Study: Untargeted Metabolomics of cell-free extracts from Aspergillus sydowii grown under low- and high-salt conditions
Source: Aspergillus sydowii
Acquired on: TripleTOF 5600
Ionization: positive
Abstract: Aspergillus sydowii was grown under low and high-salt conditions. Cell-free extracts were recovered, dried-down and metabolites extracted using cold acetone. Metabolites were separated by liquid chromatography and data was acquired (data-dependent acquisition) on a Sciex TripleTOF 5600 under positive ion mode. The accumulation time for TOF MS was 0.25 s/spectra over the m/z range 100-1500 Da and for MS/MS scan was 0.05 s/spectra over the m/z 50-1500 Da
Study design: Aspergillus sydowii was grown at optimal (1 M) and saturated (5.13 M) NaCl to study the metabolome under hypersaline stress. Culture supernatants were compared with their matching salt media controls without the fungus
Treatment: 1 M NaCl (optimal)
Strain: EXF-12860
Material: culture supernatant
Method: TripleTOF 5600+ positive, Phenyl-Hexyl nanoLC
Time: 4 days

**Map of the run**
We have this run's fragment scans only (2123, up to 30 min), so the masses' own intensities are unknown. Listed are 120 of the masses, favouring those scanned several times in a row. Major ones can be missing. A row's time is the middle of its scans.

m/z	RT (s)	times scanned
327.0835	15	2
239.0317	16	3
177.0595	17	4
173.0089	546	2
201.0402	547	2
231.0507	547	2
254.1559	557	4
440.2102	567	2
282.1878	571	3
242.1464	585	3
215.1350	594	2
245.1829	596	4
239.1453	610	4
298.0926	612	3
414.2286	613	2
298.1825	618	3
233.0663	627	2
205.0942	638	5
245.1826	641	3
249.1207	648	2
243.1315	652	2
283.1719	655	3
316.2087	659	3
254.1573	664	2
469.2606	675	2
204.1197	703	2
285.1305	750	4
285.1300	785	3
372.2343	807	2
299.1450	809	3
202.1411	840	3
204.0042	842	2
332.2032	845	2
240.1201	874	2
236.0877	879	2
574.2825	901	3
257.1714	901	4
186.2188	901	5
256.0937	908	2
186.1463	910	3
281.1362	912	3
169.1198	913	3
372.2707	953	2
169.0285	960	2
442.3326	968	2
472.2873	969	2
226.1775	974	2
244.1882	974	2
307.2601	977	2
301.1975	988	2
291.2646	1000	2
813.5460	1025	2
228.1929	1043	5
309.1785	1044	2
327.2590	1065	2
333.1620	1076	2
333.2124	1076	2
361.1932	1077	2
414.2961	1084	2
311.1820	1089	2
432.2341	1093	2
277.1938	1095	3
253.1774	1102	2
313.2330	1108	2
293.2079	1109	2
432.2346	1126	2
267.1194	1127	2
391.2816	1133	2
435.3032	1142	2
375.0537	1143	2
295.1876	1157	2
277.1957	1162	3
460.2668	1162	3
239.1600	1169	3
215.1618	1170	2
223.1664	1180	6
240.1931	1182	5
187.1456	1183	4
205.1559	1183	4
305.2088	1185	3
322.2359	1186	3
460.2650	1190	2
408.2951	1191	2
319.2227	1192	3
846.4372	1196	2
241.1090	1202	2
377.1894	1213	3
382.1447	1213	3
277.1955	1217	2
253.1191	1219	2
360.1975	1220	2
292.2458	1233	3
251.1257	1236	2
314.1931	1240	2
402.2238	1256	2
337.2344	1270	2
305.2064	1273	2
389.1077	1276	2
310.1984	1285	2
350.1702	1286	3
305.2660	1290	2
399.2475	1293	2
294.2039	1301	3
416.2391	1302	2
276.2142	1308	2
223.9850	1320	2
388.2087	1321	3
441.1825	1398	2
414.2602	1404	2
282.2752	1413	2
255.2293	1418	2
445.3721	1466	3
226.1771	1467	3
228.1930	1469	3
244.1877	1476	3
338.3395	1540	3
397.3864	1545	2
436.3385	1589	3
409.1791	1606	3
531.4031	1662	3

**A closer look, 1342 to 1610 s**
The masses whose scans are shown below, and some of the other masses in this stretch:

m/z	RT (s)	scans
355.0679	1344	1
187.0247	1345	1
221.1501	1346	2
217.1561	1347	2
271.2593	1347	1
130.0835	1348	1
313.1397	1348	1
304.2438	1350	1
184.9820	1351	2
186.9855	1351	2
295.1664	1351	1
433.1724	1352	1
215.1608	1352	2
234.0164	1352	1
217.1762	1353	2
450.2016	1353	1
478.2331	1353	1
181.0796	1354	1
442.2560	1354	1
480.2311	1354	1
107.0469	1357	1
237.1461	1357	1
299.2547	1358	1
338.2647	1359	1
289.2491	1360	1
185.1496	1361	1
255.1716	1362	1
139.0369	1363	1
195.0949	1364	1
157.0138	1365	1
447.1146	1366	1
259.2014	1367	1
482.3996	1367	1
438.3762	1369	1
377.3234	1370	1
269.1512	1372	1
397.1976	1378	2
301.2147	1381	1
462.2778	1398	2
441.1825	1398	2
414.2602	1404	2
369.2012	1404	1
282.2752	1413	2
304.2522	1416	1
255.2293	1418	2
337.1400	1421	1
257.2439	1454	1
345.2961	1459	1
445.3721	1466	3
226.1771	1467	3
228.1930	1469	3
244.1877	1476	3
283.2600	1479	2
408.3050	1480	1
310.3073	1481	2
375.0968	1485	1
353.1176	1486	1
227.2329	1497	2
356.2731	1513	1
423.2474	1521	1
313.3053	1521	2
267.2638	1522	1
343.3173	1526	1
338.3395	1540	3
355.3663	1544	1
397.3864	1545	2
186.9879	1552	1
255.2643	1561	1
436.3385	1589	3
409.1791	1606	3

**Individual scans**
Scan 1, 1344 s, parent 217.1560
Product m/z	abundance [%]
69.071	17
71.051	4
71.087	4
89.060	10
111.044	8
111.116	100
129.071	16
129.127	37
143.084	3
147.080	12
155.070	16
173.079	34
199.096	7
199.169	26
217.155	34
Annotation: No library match. No confident formula. Fragments with one fitting formula: 111.116 C8H15+, 89.060 C4H9O2+, 69.071 C5H9+.

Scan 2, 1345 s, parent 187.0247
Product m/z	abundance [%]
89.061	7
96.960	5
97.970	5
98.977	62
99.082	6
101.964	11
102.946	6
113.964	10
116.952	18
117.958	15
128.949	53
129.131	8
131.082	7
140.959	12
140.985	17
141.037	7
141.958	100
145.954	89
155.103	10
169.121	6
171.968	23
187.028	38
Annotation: Likely inorganic or metal-containing ion. Estimated probability 0.80.

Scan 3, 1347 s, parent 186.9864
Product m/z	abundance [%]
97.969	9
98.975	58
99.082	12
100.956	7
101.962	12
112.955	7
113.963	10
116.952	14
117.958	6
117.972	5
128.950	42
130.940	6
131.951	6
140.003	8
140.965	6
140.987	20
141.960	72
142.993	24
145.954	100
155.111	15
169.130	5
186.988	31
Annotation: Likely inorganic or metal-containing ion. Estimated probability 0.80.

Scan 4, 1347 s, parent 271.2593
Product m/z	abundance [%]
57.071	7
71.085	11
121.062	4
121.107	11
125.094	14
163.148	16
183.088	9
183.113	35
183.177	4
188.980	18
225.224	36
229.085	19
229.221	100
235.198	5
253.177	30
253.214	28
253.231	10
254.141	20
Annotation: Tentative composition C17H35O2+. This scan alone may not settle the call.

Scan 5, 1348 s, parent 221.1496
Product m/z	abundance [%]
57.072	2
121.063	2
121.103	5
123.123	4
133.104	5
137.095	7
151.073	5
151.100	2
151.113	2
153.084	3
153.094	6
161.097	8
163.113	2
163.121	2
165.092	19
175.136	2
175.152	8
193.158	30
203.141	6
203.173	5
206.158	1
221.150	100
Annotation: Tentative composition C12H22NaO2+. This ion alone may not settle the call.

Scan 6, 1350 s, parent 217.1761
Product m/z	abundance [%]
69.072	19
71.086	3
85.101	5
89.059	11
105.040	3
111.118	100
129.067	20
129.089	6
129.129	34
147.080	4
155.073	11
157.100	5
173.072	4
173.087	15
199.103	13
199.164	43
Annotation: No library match. No confident formula. Fragments with one fitting formula: 111.118 C8H15+.

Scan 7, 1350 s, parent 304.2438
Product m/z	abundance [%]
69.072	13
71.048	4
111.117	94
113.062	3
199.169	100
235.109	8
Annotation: Likely 2,2,4-Trimethyl-1,3-pentadienol diisobutyrate, CC(C)C(=O)OCC(C)(C)C(OC(=O)C(C)C)C(C)C (C16H30O4, [M+NH4]+). Estimated probability 0.87. Class: Carboxylic acids and derivatives.
Ranked candidates for C16H30O4 [M+NH4]+:
  2,2,4-Trimethyl-1,3-pentadienol diisobutyrate, CC(C)C(=O)OCC(C)(C)C(OC(=O)C(C)C)C(C)C (0.87)
  not listed (0.13)
Assigned peaks:
  m/z 69.072 C5H9+
  m/z 111.117 C8H15+
  m/z 199.169 C12H23O2+

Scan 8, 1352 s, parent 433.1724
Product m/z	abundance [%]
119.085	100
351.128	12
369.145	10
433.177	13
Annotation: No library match. Candidate ion formulas, none certain: C20H25N4O7+, score 0.16.

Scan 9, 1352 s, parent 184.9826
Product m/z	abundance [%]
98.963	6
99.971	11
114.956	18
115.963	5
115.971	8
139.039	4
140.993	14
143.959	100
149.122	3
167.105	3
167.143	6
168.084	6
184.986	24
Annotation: Likely inorganic or metal-containing ion. Estimated probability 0.80.

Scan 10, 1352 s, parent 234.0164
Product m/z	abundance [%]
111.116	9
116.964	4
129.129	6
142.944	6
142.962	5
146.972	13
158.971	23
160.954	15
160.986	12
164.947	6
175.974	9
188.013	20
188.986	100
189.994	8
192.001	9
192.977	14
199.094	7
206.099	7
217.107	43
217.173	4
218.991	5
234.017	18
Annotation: Likely inorganic or metal-containing ion. Estimated probability 0.80.

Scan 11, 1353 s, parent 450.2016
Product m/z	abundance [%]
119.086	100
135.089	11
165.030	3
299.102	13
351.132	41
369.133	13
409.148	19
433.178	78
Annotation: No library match. Candidate ion formulas, none certain: C25H28N3O5+, score 0.64; C23H29N3NaO5+, score 0.09. Top candidate: [M+H]+ of C25H27N3O5. If C25H28N3O5+: assigned product ions: 433.178 C25H25N2O5+, 351.132 C20H19N2O4+, 299.102 C16H15N2O4+, 119.086 C9H11+. Precursor loses NH3 to 433.178.

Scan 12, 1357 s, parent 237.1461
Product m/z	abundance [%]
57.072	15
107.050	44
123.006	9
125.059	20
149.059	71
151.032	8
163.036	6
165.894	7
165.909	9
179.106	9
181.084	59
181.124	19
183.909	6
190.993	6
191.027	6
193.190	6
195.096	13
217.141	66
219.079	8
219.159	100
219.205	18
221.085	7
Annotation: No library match. No confident formula. Precursor loses HF to 217.141, C4H8 to 181.084.

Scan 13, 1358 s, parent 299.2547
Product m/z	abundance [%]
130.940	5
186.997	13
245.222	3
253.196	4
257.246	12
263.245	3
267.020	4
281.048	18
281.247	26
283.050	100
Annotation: Tentative composition C18H35O3+. Some main peaks are unassigned, so the spectrum may be mixed.

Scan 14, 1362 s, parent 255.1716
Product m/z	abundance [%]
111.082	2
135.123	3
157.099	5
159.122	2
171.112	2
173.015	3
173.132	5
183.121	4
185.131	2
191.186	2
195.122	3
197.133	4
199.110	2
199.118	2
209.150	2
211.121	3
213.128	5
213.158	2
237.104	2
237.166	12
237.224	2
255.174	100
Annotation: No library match. Candidate ion formulas, none certain: C18H23O+, score 0.16. Precursor loses C4H8 to 199.110.

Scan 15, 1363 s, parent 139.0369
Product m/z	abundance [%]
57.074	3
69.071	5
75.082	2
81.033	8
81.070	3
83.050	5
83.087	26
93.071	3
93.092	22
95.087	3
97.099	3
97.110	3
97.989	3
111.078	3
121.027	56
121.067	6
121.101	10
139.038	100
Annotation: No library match. No confident formula. Precursor loses H2O to 121.027.

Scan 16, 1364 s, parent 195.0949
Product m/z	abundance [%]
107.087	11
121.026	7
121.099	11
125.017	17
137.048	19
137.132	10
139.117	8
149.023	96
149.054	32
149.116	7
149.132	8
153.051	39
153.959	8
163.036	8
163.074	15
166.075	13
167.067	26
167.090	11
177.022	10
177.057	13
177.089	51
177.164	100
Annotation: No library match. No confident formula. Precursor loses C2H6O to 149.054. Fragments with one fitting formula: 107.087 C8H11+.

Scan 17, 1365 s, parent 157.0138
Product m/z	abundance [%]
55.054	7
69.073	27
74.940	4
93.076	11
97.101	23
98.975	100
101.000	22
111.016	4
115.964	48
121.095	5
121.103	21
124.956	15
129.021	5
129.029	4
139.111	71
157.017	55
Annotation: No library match. No confident formula.

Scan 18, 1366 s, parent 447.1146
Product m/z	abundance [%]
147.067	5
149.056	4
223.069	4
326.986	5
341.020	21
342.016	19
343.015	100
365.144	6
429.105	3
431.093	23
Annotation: Likely metal adduct ion. Estimated probability 0.56.

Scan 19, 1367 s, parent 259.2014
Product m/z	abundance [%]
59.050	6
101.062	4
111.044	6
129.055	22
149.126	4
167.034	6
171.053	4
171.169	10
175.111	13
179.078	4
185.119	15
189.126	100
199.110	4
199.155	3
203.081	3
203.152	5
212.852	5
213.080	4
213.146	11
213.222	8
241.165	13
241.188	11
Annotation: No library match. Candidate ion formulas, none certain: C13H27N2O3+, score 0.45. Fragments with one fitting formula: 59.050 C3H7O+.

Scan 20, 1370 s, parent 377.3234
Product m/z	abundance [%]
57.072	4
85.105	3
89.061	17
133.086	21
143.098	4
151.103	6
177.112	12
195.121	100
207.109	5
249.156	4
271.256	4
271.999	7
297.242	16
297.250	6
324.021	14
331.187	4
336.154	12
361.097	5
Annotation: Tentative composition C21H45O5+. This ion alone may not settle the call. Estimated probability 0.87.
Assigned peaks:
  m/z 195.121 C8H19O5+
  m/z 297.242 C18H33O3+

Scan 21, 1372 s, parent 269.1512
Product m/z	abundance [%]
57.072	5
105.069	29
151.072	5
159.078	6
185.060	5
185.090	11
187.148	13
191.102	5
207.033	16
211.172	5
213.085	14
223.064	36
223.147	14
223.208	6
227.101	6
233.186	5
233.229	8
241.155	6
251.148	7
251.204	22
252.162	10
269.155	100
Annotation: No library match. No confident formula. Precursor loses CO to 241.155, CH2O2 to 223.147.

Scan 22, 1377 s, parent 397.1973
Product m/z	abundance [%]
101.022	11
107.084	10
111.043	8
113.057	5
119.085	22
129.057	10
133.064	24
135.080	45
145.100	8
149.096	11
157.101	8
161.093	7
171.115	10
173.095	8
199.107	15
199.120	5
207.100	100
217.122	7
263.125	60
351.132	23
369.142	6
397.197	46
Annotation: Tentative composition C24H29O5+. Estimated probability 0.58.
Ranked candidates for C24H30O6 [M+H-H2O]+:
  Dimethyldibenzylidene sorbitol, Cc1ccc(C2OC3COC(c4ccc(C)c(C)c4)OC3C(C(O)CO)O2)cc1C (0.10)
  Cc1cc(C)cc(C2OC3COC(c4cc(C)cc(C)c4)OC3C(C(O)CO)O2)c1 (0.03)
  not listed (0.87)
Assigned peaks:
  m/z 101.022 C4H5O3+
  m/z 107.084 C8H11+
  m/z 111.043 C6H7O2+
  m/z 119.085 C9H11+
  m/z 133.064 C9H9O+
  m/z 135.080 C9H11O+
  m/z 145.100 C11H13+
  m/z 149.096 C10H13O+
  m/z 157.101 C12H13+
  m/z 173.095 C12H13O+
  m/z 207.100 C12H15O3+
  m/z 217.122 C14H17O2+
  m/z 263.125 C15H19O4+
  m/z 397.197 C24H29O5+ precursor

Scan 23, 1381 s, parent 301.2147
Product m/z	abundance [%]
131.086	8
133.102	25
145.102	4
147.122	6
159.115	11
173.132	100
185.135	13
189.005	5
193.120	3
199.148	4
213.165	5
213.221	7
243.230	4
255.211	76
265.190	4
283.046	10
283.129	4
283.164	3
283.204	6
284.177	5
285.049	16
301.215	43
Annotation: [M+H]+ of C20H28O2; best candidate, uncertain: dehydroabietic acid, CC(C)c1ccc2c(c1)CCC1C(C)(C(=O)O)CCCC21C. Estimated probability 0.62. Class: Prenol lipids.
Ranked candidates for C20H28O2 [M+H]+:
  dehydroabietic acid, CC(C)c1ccc2c(c1)CCC1C(C)(C(=O)O)CCCC21C (0.62)
  CCc1c(C)ccc2c1CCC1C(C)(C(=O)O)CCCC21C (0.04)
  C=CC12CC3CCC4C(C)(C(=O)O)CCCC4(C)C3=CC1C2 (0.04)
  C=C1CC23C=C1CCC2C1(C)CCCC(C)(C(=O)O)C1CC3 (in silico) (0.03)
  CC(C)c1ccc2c(c1)CCC1C(C)(OC=O)CCCC21C (0.03)
  not listed (0.24)
Assigned peaks:
  m/z 131.086 C10H11+
  m/z 133.102 C10H13+
  m/z 159.115 C12H15+
  m/z 173.132 C13H17+
  m/z 213.165 C16H21+
  m/z 255.211 C19H27+
  m/z 283.204 C20H27O+
  m/z 301.215 C20H29O2+ precursor

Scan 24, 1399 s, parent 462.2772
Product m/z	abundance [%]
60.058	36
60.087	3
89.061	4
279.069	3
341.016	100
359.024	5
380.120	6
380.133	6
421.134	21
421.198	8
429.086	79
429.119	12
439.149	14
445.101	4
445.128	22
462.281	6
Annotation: Likely siloxane background ion. Estimated probability 0.95.

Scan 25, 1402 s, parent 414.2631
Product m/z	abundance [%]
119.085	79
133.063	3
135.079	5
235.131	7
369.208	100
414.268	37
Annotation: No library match. Candidate ion formulas, none certain: C25H36NO4+, score 0.70. Top candidate: [M+H]+ of C25H35NO4. If C25H36NO4+: fragments: 369.208 C23H29O4+, 235.131 C14H19O3+, 135.079 C9H11O+, 119.085 C9H11+. Precursor loses C2H7N to 369.208.

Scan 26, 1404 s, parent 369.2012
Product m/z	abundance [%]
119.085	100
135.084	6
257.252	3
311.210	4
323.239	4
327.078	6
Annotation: Tentative composition C23H29O4+. This scan alone may not settle the call. Estimated probability 0.70.
Assigned peaks:
  m/z 119.085 C9H11+

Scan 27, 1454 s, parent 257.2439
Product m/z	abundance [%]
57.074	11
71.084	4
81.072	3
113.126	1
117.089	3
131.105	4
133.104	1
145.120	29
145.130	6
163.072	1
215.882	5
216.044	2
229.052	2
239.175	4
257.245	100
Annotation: Tentative composition C16H33O2+. This scan alone may not settle the call.

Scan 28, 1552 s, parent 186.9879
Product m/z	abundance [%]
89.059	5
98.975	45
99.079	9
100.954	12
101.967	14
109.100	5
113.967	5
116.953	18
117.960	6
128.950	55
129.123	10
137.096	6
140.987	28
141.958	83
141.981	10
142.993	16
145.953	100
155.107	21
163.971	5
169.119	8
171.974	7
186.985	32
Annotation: Likely inorganic or metal-containing ion. Estimated probability 0.80.

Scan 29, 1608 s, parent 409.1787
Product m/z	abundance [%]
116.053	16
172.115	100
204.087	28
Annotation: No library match. Candidate ion formulas, none certain: C20H29N2O5S+, score 0.14.

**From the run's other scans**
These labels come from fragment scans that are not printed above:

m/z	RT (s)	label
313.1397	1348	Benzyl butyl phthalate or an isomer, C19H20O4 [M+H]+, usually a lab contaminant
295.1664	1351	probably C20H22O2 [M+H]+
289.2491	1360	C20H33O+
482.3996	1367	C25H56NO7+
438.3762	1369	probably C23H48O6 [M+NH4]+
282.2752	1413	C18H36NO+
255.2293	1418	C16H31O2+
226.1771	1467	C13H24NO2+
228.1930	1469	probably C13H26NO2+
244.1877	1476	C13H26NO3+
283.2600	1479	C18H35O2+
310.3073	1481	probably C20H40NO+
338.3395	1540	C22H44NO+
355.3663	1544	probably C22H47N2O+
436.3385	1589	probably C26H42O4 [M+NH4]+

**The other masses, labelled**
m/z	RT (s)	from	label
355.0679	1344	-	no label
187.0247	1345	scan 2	probably an inorganic or metal-containing ion
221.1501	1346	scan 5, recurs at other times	tentatively C12H22NaO2+ (perhaps background, or a peak's tail)
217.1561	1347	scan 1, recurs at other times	no label (perhaps background, or a peak's tail)
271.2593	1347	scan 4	tentatively C17H35O2+
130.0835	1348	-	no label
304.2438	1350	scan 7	likely 2,2,4-Trimethyl-1,3-pentadienol diisobutyrate, C16H30O4 [M+NH4]+, usually a lab contaminant
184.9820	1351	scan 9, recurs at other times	probably an inorganic or metal-containing ion (perhaps background, or a peak's tail)
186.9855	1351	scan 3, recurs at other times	probably an inorganic or metal-containing ion (perhaps background, or a peak's tail)
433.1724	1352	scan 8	no label
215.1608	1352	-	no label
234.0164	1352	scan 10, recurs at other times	probably an inorganic or metal-containing ion (perhaps background, or a peak's tail)
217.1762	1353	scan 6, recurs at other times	no label (perhaps background, or a peak's tail)
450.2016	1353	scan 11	no label
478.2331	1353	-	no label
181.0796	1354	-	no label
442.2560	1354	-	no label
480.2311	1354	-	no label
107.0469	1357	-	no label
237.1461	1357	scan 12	no label
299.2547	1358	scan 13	tentatively C18H35O3+ (the spectrum may be mixed)
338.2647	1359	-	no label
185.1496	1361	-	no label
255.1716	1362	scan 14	no label
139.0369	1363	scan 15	no label
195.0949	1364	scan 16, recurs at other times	no label (perhaps background, or a peak's tail)
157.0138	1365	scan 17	no label
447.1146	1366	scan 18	probably a metal adduct ion
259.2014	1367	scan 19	no label
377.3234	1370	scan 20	tentatively C21H45O5+
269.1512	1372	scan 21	no label
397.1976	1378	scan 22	tentatively C24H29O5+
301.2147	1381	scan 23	tentatively dehydroabietic acid, C20H28O2 [M+H]+
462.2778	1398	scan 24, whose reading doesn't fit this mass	no label
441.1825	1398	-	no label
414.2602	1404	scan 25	no label
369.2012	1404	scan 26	tentatively C23H29O4+
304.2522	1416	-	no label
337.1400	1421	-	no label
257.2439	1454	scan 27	tentatively C16H33O2+
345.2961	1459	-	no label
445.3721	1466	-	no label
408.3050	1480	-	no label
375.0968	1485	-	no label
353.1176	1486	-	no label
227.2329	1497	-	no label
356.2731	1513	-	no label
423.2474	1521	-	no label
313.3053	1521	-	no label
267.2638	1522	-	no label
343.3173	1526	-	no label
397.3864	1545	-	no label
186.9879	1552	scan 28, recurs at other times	probably an inorganic or metal-containing ion (perhaps background, or a peak's tail)
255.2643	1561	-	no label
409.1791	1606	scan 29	no label